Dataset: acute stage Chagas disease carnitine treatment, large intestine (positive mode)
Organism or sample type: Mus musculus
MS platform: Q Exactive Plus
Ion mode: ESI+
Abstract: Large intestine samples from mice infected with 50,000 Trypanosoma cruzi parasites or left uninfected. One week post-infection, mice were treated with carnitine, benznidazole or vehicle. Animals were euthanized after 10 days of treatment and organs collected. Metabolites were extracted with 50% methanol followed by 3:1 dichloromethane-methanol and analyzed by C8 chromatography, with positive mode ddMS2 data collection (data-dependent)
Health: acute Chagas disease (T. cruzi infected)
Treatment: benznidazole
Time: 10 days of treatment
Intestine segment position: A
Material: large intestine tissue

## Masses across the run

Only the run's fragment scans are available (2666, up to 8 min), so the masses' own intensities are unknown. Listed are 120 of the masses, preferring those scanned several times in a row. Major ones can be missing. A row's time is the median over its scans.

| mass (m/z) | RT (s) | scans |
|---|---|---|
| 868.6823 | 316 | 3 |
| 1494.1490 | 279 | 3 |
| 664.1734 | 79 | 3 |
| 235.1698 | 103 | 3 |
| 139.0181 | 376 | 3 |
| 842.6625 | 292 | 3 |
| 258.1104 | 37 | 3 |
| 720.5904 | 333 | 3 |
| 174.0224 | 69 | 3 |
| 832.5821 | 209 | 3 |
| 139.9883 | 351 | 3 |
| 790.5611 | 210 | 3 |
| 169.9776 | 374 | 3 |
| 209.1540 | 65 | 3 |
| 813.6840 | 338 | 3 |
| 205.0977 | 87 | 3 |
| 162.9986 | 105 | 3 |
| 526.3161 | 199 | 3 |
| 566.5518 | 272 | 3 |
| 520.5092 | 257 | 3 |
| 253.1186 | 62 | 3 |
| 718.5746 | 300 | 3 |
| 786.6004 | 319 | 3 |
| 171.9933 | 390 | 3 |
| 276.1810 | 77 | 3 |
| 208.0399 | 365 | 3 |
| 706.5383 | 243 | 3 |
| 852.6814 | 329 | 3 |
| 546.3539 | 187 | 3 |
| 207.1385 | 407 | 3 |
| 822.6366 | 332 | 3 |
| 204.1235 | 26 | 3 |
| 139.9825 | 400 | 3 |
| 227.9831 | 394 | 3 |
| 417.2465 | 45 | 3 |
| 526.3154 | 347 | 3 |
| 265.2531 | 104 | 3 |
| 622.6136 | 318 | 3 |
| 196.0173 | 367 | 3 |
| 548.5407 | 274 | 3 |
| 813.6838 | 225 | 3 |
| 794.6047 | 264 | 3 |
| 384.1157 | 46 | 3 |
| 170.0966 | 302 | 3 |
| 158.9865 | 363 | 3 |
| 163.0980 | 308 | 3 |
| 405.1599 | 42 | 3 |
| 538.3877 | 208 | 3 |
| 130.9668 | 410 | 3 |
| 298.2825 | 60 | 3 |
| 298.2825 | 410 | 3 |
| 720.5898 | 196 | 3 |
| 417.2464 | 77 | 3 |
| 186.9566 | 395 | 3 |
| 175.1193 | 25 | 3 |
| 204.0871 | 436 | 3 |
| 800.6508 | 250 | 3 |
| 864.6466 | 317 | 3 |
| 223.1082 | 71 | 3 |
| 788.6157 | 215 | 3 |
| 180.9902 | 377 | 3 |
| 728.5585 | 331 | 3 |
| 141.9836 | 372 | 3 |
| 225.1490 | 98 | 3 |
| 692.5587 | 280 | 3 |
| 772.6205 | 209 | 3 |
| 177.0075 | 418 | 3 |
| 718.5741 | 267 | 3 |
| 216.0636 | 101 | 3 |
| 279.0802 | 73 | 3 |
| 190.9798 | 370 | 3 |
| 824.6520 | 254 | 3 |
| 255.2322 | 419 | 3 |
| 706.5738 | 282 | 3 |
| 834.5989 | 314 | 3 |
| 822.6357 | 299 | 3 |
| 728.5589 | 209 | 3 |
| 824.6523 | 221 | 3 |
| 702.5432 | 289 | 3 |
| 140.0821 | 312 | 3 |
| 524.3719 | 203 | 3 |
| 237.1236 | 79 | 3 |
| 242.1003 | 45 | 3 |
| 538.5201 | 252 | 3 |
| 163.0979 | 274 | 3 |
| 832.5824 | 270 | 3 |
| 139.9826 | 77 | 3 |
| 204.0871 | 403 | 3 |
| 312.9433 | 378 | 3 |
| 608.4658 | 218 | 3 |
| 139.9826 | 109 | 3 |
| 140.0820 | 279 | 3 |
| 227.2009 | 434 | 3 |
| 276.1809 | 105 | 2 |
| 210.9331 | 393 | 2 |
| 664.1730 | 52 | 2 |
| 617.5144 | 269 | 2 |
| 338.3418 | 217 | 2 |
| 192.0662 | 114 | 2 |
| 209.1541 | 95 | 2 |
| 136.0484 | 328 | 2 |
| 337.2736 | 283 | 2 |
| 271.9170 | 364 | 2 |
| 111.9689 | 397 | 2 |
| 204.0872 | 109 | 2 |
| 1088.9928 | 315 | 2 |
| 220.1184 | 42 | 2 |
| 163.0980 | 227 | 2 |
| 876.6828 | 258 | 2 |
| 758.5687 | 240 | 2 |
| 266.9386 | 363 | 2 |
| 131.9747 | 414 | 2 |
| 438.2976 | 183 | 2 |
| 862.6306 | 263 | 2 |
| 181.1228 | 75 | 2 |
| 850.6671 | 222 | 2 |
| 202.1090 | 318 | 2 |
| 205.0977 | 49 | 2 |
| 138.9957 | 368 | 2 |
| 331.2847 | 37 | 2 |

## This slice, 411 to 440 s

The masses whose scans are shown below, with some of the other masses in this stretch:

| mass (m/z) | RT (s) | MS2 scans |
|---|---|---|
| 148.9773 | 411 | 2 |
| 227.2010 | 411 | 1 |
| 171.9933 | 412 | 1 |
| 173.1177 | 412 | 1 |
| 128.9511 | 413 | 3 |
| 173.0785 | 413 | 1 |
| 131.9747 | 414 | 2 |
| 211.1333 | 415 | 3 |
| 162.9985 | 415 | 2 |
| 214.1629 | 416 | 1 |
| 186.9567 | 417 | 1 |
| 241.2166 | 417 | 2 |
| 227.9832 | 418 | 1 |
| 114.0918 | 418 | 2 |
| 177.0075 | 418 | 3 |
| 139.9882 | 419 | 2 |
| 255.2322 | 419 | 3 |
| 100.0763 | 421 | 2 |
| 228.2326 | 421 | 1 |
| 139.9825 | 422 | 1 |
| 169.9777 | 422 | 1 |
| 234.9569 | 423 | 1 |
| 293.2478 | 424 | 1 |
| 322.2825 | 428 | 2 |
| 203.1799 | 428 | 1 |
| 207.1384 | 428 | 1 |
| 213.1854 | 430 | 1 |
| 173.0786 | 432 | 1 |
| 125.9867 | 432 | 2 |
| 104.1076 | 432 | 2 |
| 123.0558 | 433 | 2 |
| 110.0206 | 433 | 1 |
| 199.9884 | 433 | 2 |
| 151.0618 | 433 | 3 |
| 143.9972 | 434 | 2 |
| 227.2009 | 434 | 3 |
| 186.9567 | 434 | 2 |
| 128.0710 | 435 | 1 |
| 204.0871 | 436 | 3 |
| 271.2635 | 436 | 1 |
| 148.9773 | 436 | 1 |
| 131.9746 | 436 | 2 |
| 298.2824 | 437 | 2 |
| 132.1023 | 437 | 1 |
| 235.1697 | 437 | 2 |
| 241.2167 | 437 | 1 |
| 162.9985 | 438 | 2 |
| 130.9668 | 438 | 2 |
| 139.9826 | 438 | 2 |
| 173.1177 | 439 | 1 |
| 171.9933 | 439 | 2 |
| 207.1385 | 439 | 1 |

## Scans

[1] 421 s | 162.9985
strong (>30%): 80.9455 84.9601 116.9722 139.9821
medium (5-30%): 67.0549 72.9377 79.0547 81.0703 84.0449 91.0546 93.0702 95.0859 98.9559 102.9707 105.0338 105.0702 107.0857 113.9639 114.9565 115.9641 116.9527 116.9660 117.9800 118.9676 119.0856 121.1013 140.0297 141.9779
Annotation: Likely inorganic or metal-containing ion. Estimated probability 0.80.

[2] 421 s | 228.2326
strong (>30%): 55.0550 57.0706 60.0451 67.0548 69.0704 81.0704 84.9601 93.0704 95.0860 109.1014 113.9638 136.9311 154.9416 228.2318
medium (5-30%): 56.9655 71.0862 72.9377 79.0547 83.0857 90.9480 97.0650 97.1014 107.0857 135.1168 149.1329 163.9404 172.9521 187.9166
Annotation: Tentative composition C14H30NO+. Estimated probability 0.78.
Peak assignments: 228.2318 = C14H30NO+ precursor | 109.1014 = C8H13+ | 107.0857 = C8H11+ | 97.1014 = C7H13+ | 97.0650 = C6H9O+ | 95.0860 = C7H11+ | 93.0704 = C7H9+ | 83.0857 = C6H11+ | 81.0704 = C6H9+ | 79.0547 = C6H7+ | 71.0862 = C5H11+ | 69.0704 = C5H9+ | 67.0548 = C5H7+ | 57.0706 = C4H9+ | 55.0550 = C4H7+

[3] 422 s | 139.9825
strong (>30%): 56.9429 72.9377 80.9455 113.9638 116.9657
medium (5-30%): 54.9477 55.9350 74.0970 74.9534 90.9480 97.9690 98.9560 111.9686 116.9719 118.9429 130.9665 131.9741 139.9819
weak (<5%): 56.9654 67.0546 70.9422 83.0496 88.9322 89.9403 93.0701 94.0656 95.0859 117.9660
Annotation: Likely inorganic or metal-containing ion. Estimated probability 0.80.

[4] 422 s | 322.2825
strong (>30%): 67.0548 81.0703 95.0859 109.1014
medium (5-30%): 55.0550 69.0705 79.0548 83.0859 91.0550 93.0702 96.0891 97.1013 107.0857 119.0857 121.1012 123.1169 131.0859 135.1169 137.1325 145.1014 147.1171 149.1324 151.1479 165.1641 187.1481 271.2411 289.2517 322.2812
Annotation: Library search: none. No confident formula. Small ions: 121.1012 C9H13+, 119.0857 C9H11+, 109.1014 C8H13+, 107.0857 C8H11+, 97.1013 C7H13+, 95.0859 C7H11+, 93.0702 C7H9+, 91.0550 C7H7+, 83.0859 C6H11+, 81.0703 C6H9+, 79.0548 C6H7+, 69.0705 C5H9+, 67.0548 C5H7+, 55.0550 C4H7+.

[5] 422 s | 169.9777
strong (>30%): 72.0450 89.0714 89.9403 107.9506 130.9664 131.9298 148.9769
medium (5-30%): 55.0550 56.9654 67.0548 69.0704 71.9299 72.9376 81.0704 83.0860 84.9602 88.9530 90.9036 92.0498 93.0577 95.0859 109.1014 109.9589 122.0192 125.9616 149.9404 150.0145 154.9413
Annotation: Likely inorganic or metal-containing ion. Estimated probability 0.80.

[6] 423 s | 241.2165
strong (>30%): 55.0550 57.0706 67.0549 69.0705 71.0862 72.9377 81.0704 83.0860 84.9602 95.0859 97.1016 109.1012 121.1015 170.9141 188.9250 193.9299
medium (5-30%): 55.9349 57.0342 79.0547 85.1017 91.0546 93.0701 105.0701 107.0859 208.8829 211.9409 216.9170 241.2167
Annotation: A weak lead: FA 15:1, C15H28O2, [M+H]+. Estimated probability 0.56.
Peak assignments: 241.2167 = C15H29O2+ precursor | 121.1015 = C9H13+ | 109.1012 = C8H13+ | 107.0859 = C8H11+ | 105.0701 = C8H9+ | 97.1016 = C7H13+ | 95.0859 = C7H11+ | 93.0701 = C7H9+ | 91.0546 = C7H7+ | 85.1017 = C6H13+ | 83.0860 = C6H11+ | 81.0704 = C6H9+ | 79.0547 = C6H7+ | 71.0862 = C5H11+ | 69.0705 = C5H9+ | 67.0549 = C5H7+ | 57.0706 = C4H9+ | 57.0342 = C3H5O+ | 55.0550 = C4H7+

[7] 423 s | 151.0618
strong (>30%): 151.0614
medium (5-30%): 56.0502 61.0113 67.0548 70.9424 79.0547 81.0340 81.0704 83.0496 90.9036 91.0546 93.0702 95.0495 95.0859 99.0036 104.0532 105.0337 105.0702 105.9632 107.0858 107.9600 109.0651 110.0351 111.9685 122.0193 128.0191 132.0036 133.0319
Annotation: Composition C6H7N4O+; not identified further.

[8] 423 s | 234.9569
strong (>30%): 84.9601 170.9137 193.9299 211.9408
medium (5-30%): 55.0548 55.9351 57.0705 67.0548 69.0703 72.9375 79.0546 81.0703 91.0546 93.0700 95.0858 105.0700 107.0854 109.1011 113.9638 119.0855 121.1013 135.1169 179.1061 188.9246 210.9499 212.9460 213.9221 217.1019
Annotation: Likely inorganic or metal-containing ion. This scan alone may not settle the call. Estimated probability 0.78.

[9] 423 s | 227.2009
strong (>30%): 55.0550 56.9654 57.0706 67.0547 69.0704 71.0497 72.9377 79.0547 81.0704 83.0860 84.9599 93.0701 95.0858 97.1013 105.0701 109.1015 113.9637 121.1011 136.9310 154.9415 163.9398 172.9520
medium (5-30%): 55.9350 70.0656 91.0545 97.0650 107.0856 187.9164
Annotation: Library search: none. No confident formula. Small ions: 109.1015 C8H13+, 97.1013 C7H13+, 97.0650 C6H9O+, 95.0858 C7H11+, 83.0860 C6H11+, 81.0704 C6H9+, 71.0497 C4H7O+, 69.0704 C5H9+, 67.0547 C5H7+, 57.0706 C4H9+, 55.0550 C4H7+.

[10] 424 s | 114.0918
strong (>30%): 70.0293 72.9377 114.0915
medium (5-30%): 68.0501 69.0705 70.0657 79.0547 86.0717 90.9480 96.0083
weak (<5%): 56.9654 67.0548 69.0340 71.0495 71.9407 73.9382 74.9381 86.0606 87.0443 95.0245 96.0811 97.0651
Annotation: C6H12NO+; most likely C6H11NO as [M+H]+. No structure assigned.

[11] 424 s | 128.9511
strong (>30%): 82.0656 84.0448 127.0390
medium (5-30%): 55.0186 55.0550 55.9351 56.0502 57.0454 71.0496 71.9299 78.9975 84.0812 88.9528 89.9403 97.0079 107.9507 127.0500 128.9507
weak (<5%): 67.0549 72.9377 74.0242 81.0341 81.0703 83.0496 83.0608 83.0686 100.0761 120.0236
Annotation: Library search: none. No confident formula.

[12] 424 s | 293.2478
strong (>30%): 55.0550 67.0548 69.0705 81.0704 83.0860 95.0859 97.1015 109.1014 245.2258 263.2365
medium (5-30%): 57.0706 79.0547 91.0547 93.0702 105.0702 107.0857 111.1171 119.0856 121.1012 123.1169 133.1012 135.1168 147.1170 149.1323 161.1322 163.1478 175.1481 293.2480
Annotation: A weak lead: FA 18:3 methyl ester, C19H32O2, [M+H]+. Estimated probability 0.56.
Peak assignments: 293.2480 = C19H33O2+ precursor | 263.2365 = C18H31O+ | 245.2258 = C18H29+ | 175.1481 = C13H19+ | 163.1478 = C12H19+ | 161.1322 = C12H17+ | 149.1323 = C11H17+ | 147.1170 = C11H15+ | 135.1168 = C10H15+ | 133.1012 = C10H13+ | 123.1169 = C9H15+ | 121.1012 = C9H13+ | 119.0856 = C9H11+ | 111.1171 = C8H15+ | 109.1014 = C8H13+ | 107.0857 = C8H11+ | 105.0702 = C8H9+ | 97.1015 = C7H13+ | 95.0859 = C7H11+ | 93.0702 = C7H9+ | 91.0547 = C7H7+ | 83.0860 = C6H11+ | 81.0704 = C6H9+ | 79.0547 = C6H7+ | 69.0705 = C5H9+ | 67.0548 = C5H7+ | 57.0706 = C4H9+ | 55.0550 = C4H7+

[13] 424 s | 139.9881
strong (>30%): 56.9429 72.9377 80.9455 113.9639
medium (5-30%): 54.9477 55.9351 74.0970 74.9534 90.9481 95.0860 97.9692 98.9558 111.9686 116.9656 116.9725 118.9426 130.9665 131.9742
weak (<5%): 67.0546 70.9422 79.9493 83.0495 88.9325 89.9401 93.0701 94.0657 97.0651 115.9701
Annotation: Likely inorganic or metal-containing ion. Estimated probability 0.80.

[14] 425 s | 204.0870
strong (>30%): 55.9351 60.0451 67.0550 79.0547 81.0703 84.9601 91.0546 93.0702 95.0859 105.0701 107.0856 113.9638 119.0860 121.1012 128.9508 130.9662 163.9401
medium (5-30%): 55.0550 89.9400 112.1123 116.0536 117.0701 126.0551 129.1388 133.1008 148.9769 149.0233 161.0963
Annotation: Tentative composition C8H14NO5+.

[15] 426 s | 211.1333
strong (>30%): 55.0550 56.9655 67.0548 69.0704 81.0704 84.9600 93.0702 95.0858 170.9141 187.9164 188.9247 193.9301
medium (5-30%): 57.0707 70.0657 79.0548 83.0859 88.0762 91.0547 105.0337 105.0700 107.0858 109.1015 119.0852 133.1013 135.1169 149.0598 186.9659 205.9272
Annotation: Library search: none. No confident formula. Small ions: 135.1169 C10H15+, 133.1013 C10H13+, 119.0852 C9H11+, 109.1015 C8H13+, 107.0858 C8H11+, 105.0700 C8H9+, 95.0858 C7H11+, 93.0702 C7H9+, 91.0547 C7H7+, 88.0762 C4H10NO+, 83.0859 C6H11+, 81.0704 C6H9+, 79.0548 C6H7+, 69.0704 C5H9+, 67.0548 C5H7+, 57.0707 C4H9+, 55.0550 C4H7+. Commonly read as 91.0547 (benzyl or tropylium), though other structures fit.

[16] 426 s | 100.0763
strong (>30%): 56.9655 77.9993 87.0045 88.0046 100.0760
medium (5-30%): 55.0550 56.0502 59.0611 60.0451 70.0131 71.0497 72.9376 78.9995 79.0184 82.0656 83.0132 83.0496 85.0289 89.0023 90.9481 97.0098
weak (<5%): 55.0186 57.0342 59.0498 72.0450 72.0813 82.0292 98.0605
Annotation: C5H10NO+; most likely C5H9NO as [M+H]+. No structure assigned.

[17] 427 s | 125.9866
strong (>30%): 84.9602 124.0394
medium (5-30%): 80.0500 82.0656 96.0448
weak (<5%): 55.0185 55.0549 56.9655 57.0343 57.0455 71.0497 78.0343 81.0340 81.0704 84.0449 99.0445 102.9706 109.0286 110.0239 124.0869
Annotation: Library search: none. No confident formula.

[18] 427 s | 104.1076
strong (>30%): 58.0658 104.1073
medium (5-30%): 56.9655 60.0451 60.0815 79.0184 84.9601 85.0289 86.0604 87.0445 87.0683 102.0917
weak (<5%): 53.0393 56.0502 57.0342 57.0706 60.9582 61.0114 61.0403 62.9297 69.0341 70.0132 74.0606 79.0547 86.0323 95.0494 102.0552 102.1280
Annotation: Tentative composition C5H14NO+.

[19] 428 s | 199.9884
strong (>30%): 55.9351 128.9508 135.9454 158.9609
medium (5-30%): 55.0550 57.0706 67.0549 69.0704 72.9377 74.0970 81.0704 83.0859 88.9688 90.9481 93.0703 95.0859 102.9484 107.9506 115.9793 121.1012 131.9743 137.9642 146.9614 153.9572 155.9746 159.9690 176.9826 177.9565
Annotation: Likely inorganic or metal-containing ion. Estimated probability 0.80.

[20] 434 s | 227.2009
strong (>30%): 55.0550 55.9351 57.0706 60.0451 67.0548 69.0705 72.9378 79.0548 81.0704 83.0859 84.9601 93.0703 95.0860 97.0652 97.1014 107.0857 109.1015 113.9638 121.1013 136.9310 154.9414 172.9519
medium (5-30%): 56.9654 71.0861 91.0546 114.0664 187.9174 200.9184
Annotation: C14H27O2+; most likely C14H26O2 as [M+H]+. No structure assigned. Estimated probability 0.95.
Peak assignments: 121.1013 = C9H13+ | 109.1015 = C8H13+ | 107.0857 = C8H11+ | 97.1014 = C7H13+ | 97.0652 = C6H9O+ | 95.0860 = C7H11+ | 93.0703 = C7H9+ | 91.0546 = C7H7+ | 83.0859 = C6H11+ | 81.0704 = C6H9+ | 79.0548 = C6H7+ | 71.0861 = C5H11+ | 69.0705 = C5H9+ | 67.0548 = C5H7+ | 57.0706 = C4H9+ | 55.0550 = C4H7+

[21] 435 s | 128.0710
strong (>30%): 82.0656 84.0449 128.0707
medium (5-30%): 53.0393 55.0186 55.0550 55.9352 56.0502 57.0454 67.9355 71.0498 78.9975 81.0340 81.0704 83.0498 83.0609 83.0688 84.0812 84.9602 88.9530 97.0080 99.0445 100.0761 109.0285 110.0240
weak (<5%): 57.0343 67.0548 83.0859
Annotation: Composition C6H10NO2+; not identified further. Estimated probability 1.00.
Peak assignments: 128.0707 = C6H10NO2+ precursor | 100.0761 = C5H10NO+ | 99.0445 = C5H7O2+ | 84.0812 = C5H10N+ | 84.0449 = C4H6NO+ | 83.0498 = C5H7O+ | 82.0656 = C5H8N+ | 81.0340 = C5H5O+ | 71.0498 = C4H7O+ | 67.0548 = C5H7+ | 57.0343 = C3H5O+ | 56.0502 = C3H6N+ | 55.0550 = C4H7+ | 55.0186 = C3H3O+ | 53.0393 = C4H5+

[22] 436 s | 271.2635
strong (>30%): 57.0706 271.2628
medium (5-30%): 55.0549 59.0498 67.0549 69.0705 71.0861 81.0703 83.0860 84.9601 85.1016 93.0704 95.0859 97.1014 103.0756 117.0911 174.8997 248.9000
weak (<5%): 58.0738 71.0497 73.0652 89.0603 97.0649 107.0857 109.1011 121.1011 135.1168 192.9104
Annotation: C17H35O2+; most likely C17H34O2 as [M+H]+. No structure assigned. Estimated probability 0.96. Likely class: Fatty Acyls.
Possible structures for C17H34O2 [M+H]+ (probability): 19% Methyl hexadecanoate, CCCCCCCCCCCCCCCC(=O)OC | 81% other
Peak assignments: 271.2628 = C17H35O2+ precursor | 135.1168 = C10H15+ | 121.1011 = C9H13+ | 117.0911 = C6H13O2+ | 109.1011 = C8H13+ | 107.0857 = C8H11+ | 103.0756 = C5H11O2+ | 97.1014 = C7H13+ | 97.0649 = C6H9O+ | 95.0859 = C7H11+ | 93.0704 = C7H9+ | 85.1016 = C6H13+ | 83.0860 = C6H11+ | 81.0703 = C6H9+ | 73.0652 = C4H9O+ | 71.0861 = C5H11+ | 71.0497 = C4H7O+ | 69.0705 = C5H9+ | 67.0549 = C5H7+ | 59.0498 = C3H7O+ | 57.0706 = C4H9+ | 55.0549 = C4H7+

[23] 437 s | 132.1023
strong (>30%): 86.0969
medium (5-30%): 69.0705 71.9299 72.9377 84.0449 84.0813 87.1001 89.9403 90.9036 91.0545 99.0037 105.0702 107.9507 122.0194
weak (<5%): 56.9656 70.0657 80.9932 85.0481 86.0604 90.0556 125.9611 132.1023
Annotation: C6H14NO2+; most likely C6H13NO2 as [M+H]+. No structure assigned. Estimated probability 0.99. Likely class: Carboxylic acids and derivatives.
Possible structures for C6H13NO2 [M+H]+ (probability): 33% Leucine, CC(C)CC(N)C(=O)O | 13% Isoleucine, CCC(C)C(N)C(=O)O | 54% other
Peak assignments: 132.1023 = C6H14NO2+ precursor | 86.0969 = C5H12N+ | 84.0813 = C5H10N+ | 84.0449 = C4H6NO+ | 69.0705 = C5H9+

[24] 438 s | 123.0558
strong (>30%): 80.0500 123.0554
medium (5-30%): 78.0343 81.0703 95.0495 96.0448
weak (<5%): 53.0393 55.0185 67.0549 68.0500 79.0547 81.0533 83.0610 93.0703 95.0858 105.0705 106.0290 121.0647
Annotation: [M+H]+ of C6H6N2O. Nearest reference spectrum Nicotinamide, NC(=O)c1cccnc1; the fit is partial, so an isomer is as likely. Could also be Isonicotinamide (NC(=O)c1ccncc1). Class: Organoheterocyclic compounds / Pyridines and derivatives.
Peak assignments: 123.0554 = C6H7N2O+ precursor | 106.0290 = C6H4NO+ | 96.0448 = C5H6NO+ | 80.0500 = C5H6N+ | 78.0343 = C5H4N+ | 68.0500 = C4H6N+ | 53.0393 = C4H5+

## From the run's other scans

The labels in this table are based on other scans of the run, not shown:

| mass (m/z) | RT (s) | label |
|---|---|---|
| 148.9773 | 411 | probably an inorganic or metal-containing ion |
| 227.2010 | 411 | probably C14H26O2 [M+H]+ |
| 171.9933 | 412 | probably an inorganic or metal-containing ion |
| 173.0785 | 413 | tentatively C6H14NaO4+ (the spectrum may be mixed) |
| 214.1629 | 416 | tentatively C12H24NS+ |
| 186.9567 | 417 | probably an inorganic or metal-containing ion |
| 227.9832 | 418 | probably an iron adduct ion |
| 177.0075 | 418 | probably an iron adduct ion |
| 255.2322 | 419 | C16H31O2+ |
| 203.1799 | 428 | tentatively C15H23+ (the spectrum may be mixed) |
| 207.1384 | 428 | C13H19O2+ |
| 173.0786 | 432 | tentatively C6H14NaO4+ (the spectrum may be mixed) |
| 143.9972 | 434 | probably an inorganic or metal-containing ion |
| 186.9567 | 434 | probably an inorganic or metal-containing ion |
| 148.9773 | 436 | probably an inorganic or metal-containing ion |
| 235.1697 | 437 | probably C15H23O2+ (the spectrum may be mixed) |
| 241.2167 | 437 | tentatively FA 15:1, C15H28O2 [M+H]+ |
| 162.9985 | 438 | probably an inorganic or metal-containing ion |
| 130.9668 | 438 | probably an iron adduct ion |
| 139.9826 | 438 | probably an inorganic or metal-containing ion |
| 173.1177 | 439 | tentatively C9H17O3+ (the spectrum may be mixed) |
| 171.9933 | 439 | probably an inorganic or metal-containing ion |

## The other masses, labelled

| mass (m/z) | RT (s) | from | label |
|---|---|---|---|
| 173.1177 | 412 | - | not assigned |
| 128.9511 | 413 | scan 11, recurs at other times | not assigned (perhaps background, or a peak's tail) |
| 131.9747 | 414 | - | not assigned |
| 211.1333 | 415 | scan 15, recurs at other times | not assigned (perhaps background, or a peak's tail) |
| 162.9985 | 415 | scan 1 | probably an inorganic or metal-containing ion |
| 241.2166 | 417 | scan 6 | tentatively FA 15:1, C15H28O2 [M+H]+ |
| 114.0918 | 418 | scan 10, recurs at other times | probably C6H11NO [M+H]+ (perhaps background, or a peak's tail) |
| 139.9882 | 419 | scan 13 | probably an inorganic or metal-containing ion |
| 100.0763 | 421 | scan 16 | probably C5H9NO [M+H]+ |
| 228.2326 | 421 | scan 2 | tentatively C14H30NO+ |
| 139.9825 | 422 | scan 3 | probably an inorganic or metal-containing ion |
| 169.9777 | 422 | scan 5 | probably an inorganic or metal-containing ion |
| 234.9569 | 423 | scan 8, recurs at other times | probably an inorganic or metal-containing ion (perhaps background, or a peak's tail) |
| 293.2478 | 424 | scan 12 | tentatively FA 18:3 methyl ester, C19H32O2 [M+H]+ |
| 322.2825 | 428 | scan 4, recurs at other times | not assigned (perhaps background, or a peak's tail) |
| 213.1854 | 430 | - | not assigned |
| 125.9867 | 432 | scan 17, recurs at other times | not assigned (perhaps background, or a peak's tail) |
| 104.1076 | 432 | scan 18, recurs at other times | tentatively C5H14NO+ (perhaps background, or a peak's tail) |
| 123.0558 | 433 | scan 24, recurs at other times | tentatively Nicotinamide or an isomer, C6H6N2O [M+H]+ (perhaps background, or a peak's tail) |
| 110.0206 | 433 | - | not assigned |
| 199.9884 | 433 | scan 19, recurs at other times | probably an inorganic or metal-containing ion (perhaps background, or a peak's tail) |
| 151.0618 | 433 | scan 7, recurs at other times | probably C6H7N4O+ (perhaps background, or a peak's tail) |
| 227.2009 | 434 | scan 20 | probably C14H26O2 [M+H]+ |
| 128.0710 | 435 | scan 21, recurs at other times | C6H10NO2+ (perhaps background, or a peak's tail) |
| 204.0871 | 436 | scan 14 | tentatively C8H14NO5+ |
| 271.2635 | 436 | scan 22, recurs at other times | probably C17H34O2 [M+H]+ (perhaps background, or a peak's tail) |
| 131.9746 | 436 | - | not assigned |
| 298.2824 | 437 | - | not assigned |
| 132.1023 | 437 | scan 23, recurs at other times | probably C6H13NO2 [M+H]+ (perhaps background, or a peak's tail) |
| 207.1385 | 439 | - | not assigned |